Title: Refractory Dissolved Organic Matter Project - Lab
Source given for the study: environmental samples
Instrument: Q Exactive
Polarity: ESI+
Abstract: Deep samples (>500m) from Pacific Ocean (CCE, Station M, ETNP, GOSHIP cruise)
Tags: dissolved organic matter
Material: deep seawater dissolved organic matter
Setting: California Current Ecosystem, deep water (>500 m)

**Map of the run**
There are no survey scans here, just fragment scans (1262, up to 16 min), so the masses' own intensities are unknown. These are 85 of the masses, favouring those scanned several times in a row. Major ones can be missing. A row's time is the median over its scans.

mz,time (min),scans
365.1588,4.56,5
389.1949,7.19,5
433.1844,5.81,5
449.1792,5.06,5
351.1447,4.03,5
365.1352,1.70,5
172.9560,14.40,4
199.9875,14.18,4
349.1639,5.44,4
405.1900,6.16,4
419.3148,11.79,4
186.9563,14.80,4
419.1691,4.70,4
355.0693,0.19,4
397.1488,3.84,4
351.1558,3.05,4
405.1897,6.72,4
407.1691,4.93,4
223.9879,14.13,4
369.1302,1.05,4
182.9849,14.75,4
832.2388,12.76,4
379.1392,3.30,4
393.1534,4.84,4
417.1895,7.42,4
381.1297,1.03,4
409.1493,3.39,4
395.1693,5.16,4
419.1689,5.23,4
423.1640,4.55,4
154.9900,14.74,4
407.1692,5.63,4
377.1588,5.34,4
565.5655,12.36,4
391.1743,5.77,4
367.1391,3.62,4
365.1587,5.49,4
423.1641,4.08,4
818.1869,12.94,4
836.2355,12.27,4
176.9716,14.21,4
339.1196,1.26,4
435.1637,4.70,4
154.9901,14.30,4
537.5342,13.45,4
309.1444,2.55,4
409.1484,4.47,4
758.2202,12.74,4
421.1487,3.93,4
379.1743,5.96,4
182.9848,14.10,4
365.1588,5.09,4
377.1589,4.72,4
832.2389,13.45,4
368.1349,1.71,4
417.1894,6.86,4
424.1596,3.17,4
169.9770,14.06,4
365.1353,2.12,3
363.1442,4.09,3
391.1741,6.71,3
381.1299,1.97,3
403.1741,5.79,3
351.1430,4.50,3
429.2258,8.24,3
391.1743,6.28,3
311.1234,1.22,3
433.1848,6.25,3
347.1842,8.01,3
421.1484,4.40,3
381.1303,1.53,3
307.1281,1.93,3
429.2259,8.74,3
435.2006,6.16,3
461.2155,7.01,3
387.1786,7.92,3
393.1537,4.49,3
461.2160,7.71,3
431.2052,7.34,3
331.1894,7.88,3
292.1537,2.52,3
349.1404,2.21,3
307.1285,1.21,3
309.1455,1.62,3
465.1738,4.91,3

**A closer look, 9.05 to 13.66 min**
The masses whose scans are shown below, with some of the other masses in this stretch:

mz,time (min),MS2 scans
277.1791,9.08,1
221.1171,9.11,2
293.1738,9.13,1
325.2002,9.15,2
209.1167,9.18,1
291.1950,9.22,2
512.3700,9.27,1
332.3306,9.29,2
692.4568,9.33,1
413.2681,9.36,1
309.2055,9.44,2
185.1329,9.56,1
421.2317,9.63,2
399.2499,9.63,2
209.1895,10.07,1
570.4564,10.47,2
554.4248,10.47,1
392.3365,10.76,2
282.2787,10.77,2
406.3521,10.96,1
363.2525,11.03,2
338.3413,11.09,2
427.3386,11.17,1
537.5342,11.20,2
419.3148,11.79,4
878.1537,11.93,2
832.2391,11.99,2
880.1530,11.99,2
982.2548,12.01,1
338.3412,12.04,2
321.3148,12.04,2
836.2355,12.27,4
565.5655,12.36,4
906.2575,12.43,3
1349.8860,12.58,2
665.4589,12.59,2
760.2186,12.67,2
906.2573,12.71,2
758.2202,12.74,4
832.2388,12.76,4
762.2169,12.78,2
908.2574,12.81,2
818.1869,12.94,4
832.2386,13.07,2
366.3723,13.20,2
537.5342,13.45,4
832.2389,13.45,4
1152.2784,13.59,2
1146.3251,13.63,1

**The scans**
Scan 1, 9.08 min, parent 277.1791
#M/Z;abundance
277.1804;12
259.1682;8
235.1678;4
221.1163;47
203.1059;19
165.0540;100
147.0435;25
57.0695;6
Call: Ion formula C17H25O3+; adduct and structure open. Class: Cinnamic acids and derivatives.
Peak assignments: 57.0695: C4H9+; 147.0435: C9H7O2+; 165.0540: C9H9O3+; 203.1059: C13H15O2+ (loss of C4H10O); 221.1163: C13H17O3+ (loss of C4H8); 235.1678: C15H23O2+ (loss of C2H2O); 259.1682: C17H23O2+ (loss of H2O); 277.1804: C17H25O3+ precursor

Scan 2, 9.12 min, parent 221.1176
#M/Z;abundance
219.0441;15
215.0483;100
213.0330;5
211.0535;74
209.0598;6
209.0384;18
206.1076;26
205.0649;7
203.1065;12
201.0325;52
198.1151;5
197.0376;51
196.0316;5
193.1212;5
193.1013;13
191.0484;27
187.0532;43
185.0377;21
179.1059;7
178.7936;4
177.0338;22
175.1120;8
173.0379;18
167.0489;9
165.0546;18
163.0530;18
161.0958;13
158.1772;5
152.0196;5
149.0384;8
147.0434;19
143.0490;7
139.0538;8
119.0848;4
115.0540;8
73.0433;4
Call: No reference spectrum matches. No formula scored well. Neutral losses: H2O to 203.1065, C4H8 to 165.0546, C2H4O2 to 161.0958. By mass alone: 115.0540 C9H7+.

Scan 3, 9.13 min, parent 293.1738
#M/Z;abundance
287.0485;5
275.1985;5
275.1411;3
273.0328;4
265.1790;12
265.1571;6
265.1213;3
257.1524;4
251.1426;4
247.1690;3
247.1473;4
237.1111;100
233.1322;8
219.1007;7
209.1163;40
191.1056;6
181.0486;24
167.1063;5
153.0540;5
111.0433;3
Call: Likely formula C17H24O4 ([M+H]+, ion C17H25O4+).
Peak assignments: 153.0540: C8H9O3+; 167.1063: C10H15O2+; 181.0486: C9H9O4+; 191.1056: C12H15O2+; 209.1163: C12H17O3+ (loss of C5H8O); 219.1007: C13H15O3+ (loss of C4H10O); 237.1111: C13H17O4+ (loss of C4H8); 265.1790: C16H25O3+ (loss of CO)

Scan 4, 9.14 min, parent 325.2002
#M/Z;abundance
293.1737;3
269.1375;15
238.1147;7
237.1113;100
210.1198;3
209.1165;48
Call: Likely formula C18H28O5 ([M+H]+, ion C18H29O5+).
Peak assignments: 209.1165: C12H17O3+; 237.1113: C13H17O4+ (loss of C5H12O); 269.1375: C14H21O5+ (loss of C4H8)

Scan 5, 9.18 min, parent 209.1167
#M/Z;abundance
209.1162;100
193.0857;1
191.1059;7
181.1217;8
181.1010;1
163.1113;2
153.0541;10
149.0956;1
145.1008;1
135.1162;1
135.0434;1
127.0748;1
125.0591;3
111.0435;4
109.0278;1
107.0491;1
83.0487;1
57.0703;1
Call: Ion formula C12H17O3+; adduct and structure open.
Peak assignments: 57.0703: C4H9+; 83.0487: C5H7O+; 107.0491: C7H7O+; 109.0278: C6H5O2+; 111.0435: C6H7O2+ (loss of C6H10O); 125.0591: C7H9O2+ (loss of C5H8O); 127.0748: C7H11O2+ (loss of C5H6O); 135.0434: C8H7O2+ (loss of C4H10O); 135.1162: C10H15+ (loss of C2H2O3); 145.1008: C11H13+ (loss of CH2O2 + H2O); 149.0956: C10H13O+ (loss of C2H4O2); 153.0541: C8H9O3+ (loss of C4H8); 163.1113: C11H15O+ (loss of CH2O2); 181.1217: C11H17O2+ (loss of CO); 191.1059: C12H15O2+ (loss of H2O); 193.0857: C11H13O3+ (loss of CH4); 209.1162: C12H17O3+ precursor

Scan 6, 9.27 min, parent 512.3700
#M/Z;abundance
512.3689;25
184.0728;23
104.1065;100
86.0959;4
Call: Ion formula C25H55NO7P+; adduct and structure open. Class: Glycerophospholipids.
Peak assignments: 104.1065: C5H14NO+; 184.0728: C5H15NO4P+; 512.3689: C25H55NO7P+ precursor

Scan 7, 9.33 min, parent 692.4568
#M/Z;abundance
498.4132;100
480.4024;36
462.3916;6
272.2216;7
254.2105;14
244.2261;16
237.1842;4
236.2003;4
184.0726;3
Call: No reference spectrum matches. Ranked ion formulas (unconfirmed): C35H66NO12+, score 0.75. If right, neutral C35H62O12, [M+NH4]+. Assuming C35H66NO12+: assigned ions: 498.4132 C29H56NO5+, 480.4024 C29H54NO4+, 462.3916 C29H52NO3+, 272.2216 C15H30NO3+, 254.2105 C15H28NO2+, 244.2261 C14H30NO2+.

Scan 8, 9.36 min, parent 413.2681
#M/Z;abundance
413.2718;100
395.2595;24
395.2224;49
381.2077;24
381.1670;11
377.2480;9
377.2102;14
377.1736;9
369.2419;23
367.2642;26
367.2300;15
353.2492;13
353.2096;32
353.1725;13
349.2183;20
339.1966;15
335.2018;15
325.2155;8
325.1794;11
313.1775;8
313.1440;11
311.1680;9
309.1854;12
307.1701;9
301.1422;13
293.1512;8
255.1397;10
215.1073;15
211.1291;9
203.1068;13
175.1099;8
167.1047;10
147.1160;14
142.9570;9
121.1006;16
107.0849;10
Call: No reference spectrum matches. No formula scored well. By mass alone: 147.1160 C11H15+, 121.1006 C9H13+, 107.0849 C8H11+.

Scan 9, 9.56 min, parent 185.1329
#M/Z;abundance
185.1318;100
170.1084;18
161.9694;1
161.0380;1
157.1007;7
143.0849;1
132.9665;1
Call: Ion formula probably C14H17+.
Peak assignments: 143.0849: C11H11+ (loss of C3H6); 157.1007: C12H13+ (loss of C2H4); 170.1084: C13H14+•; 185.1318: C14H17+ precursor

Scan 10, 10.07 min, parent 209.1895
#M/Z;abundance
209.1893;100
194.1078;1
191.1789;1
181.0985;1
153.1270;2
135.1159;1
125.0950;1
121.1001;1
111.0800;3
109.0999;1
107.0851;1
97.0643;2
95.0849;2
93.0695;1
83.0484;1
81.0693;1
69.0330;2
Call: Ion formula C14H25O+; adduct and structure open.
Peak assignments: 69.0330: C4H5O+; 81.0693: C6H9+; 83.0484: C5H7O+; 93.0695: C7H9+; 95.0849: C7H11+; 97.0643: C6H9O+; 107.0851: C8H11+; 109.0999: C8H13+; 111.0800: C7H11O+ (loss of C7H14); 121.1001: C9H13+ (loss of C5H12O); 125.0950: C8H13O+ (loss of C6H12); 135.1159: C10H15+ (loss of C4H10O); 153.1270: C10H17O+ (loss of C4H8); 191.1789: C14H23+ (loss of H2O); 209.1893: C14H25O+ precursor

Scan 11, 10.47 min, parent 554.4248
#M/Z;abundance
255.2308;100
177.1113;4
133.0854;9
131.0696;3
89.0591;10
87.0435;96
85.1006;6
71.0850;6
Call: Likely formula C28H56O9 ([M+NH4]+, ion C28H60NO9+).
Peak assignments: 71.0850: C5H11+; 85.1006: C6H13+; 87.0435: C4H7O2+; 89.0591: C4H9O2+; 133.0854: C6H13O3+; 255.2308: C16H31O2+
Ranked candidates for C28H56O9 [M+NH4]+: 0.51 CCCCCCCCCCCCOCCOCCOCCOCCOCCOCCOCCOC(C)=O; 0.49 something else

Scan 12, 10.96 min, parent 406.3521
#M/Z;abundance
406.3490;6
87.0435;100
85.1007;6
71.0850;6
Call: Ion formula C22H48NO5+; adduct and structure open.
Peak assignments: 71.0850: C5H11+; 85.1007: C6H13+; 87.0435: C4H7O2+; 406.3490: C22H48NO5+ precursor

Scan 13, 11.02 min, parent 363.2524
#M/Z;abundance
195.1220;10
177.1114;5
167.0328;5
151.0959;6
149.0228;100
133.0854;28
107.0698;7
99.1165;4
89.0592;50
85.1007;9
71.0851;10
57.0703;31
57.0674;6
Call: Likely formula C22H34O4 ([M+H]+, ion C22H35O4+). Class: Benzene and substituted derivatives.
Peak assignments: 57.0703: C4H9+; 71.0851: C5H11+; 85.1007: C6H13+; 107.0698: C4H11O3+; 149.0228: C8H5O3+; 151.0959: C6H15O4+; 167.0328: C8H7O4+
Ranked candidates for C22H34O4 [M+H]+: 0.20 Diisoheptyl phthalate, CC(C)CCCCOC(=O)c1ccccc1C(=O)OCCCCC(C)C; 0.20 Diheptyl phthalate, CCCCCCCOC(=O)c1ccccc1C(=O)OCCCCCCC; 0.05 bis(2,4-dimethylpentan-3-yl) benzene-1,2-dicarboxylate, CC(C)C(OC(=O)c1ccccc1C(=O)OC(C(C)C)C(C)C)C(C)C; 0.55 something else

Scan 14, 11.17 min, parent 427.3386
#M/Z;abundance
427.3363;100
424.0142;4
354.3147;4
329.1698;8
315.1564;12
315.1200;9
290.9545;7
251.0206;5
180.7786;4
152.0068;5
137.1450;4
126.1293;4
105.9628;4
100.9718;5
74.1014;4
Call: Ion formula C23H48NaO5+; adduct and structure open. Another ion of the same compound would help confirm this.

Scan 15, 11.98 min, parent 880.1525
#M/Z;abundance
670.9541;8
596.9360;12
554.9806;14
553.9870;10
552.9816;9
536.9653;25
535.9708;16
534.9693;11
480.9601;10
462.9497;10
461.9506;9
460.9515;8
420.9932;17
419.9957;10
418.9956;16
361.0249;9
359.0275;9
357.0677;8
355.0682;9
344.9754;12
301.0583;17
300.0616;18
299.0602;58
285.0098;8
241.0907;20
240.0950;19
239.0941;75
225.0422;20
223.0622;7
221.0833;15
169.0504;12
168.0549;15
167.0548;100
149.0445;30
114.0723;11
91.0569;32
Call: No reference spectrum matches. No formula scored well. By mass alone: 169.0504 C9H5N4+, 168.0549 C10H6N3+.

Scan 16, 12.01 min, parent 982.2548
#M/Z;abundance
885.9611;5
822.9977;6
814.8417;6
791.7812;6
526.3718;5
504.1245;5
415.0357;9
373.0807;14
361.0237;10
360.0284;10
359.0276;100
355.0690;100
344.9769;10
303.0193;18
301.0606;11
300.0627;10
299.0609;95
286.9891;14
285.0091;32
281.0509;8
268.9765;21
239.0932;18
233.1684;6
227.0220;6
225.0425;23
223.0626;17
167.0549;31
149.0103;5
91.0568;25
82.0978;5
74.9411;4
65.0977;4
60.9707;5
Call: Reads as siloxane background ion.

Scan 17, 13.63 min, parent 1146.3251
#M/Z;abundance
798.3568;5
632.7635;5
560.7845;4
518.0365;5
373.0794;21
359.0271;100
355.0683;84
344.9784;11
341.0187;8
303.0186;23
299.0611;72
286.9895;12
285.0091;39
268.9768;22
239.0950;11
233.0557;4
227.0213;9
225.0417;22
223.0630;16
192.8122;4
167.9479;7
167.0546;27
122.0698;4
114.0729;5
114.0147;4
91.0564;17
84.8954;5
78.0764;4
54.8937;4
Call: Reads as siloxane background ion.

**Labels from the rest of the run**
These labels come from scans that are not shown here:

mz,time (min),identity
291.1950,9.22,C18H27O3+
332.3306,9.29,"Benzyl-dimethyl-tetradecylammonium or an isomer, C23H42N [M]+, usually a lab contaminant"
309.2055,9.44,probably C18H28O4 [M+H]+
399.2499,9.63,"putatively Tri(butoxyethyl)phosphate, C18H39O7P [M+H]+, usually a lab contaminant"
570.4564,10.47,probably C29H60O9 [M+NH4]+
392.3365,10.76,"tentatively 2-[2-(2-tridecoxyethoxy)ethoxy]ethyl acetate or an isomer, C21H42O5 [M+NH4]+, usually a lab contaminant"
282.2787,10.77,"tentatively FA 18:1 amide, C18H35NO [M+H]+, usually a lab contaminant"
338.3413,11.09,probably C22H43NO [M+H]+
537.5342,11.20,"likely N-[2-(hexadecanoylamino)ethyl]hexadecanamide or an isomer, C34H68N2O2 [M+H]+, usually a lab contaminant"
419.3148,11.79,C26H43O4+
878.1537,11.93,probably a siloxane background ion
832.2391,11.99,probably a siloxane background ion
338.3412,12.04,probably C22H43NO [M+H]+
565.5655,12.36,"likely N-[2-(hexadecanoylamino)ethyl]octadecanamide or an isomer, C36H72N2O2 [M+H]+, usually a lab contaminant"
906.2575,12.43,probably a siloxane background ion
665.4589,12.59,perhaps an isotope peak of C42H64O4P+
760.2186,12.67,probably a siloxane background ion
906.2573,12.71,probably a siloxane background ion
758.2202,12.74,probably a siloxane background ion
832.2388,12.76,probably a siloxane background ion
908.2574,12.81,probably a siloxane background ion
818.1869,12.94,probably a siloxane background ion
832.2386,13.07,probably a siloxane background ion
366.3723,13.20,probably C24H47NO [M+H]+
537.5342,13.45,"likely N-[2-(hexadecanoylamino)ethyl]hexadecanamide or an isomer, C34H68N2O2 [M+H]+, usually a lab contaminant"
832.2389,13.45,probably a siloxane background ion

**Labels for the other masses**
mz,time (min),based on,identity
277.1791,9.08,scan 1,C17H25O3+
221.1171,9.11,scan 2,unknown
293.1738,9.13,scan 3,probably C17H24O4 [M+H]+
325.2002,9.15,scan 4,probably C18H28O5 [M+H]+
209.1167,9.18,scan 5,C12H17O3+
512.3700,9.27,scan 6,C25H55NO7P+
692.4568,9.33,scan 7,unknown
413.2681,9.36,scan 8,unknown
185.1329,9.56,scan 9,tentatively C14H17+
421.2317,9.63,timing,"probably [M+Na]+ of the molecule that gives 399.2499 (putatively Tri(butoxyethyl)phosphate), usually a lab contaminant"
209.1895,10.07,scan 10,C14H25O+
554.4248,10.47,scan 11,probably C28H56O9 [M+NH4]+
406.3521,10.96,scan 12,C22H48NO5+
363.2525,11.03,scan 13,probably C22H34O4 [M+H]+
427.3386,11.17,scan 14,probably C23H48NaO5+
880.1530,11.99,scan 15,unknown
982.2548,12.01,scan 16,probably a siloxane background ion
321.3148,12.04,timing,probably [M+H-NH3]+ of the molecule that gives 338.3412 (C22H43NO)
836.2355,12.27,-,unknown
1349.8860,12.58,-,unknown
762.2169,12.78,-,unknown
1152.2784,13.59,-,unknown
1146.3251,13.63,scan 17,probably a siloxane background ion

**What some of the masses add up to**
- At 9.63 min, 2 masses probably come from one molecule, putatively Tri(butoxyethyl)phosphate (C18H39O7P), usually a lab contaminant: 399.2499 [M+H]+ and 421.2317 [M+Na]+.
- At 12.04 min, 2 masses probably come from one molecule, C22H43NO: 338.3412 [M+H]+ and 321.3148 [M+H-NH3]+.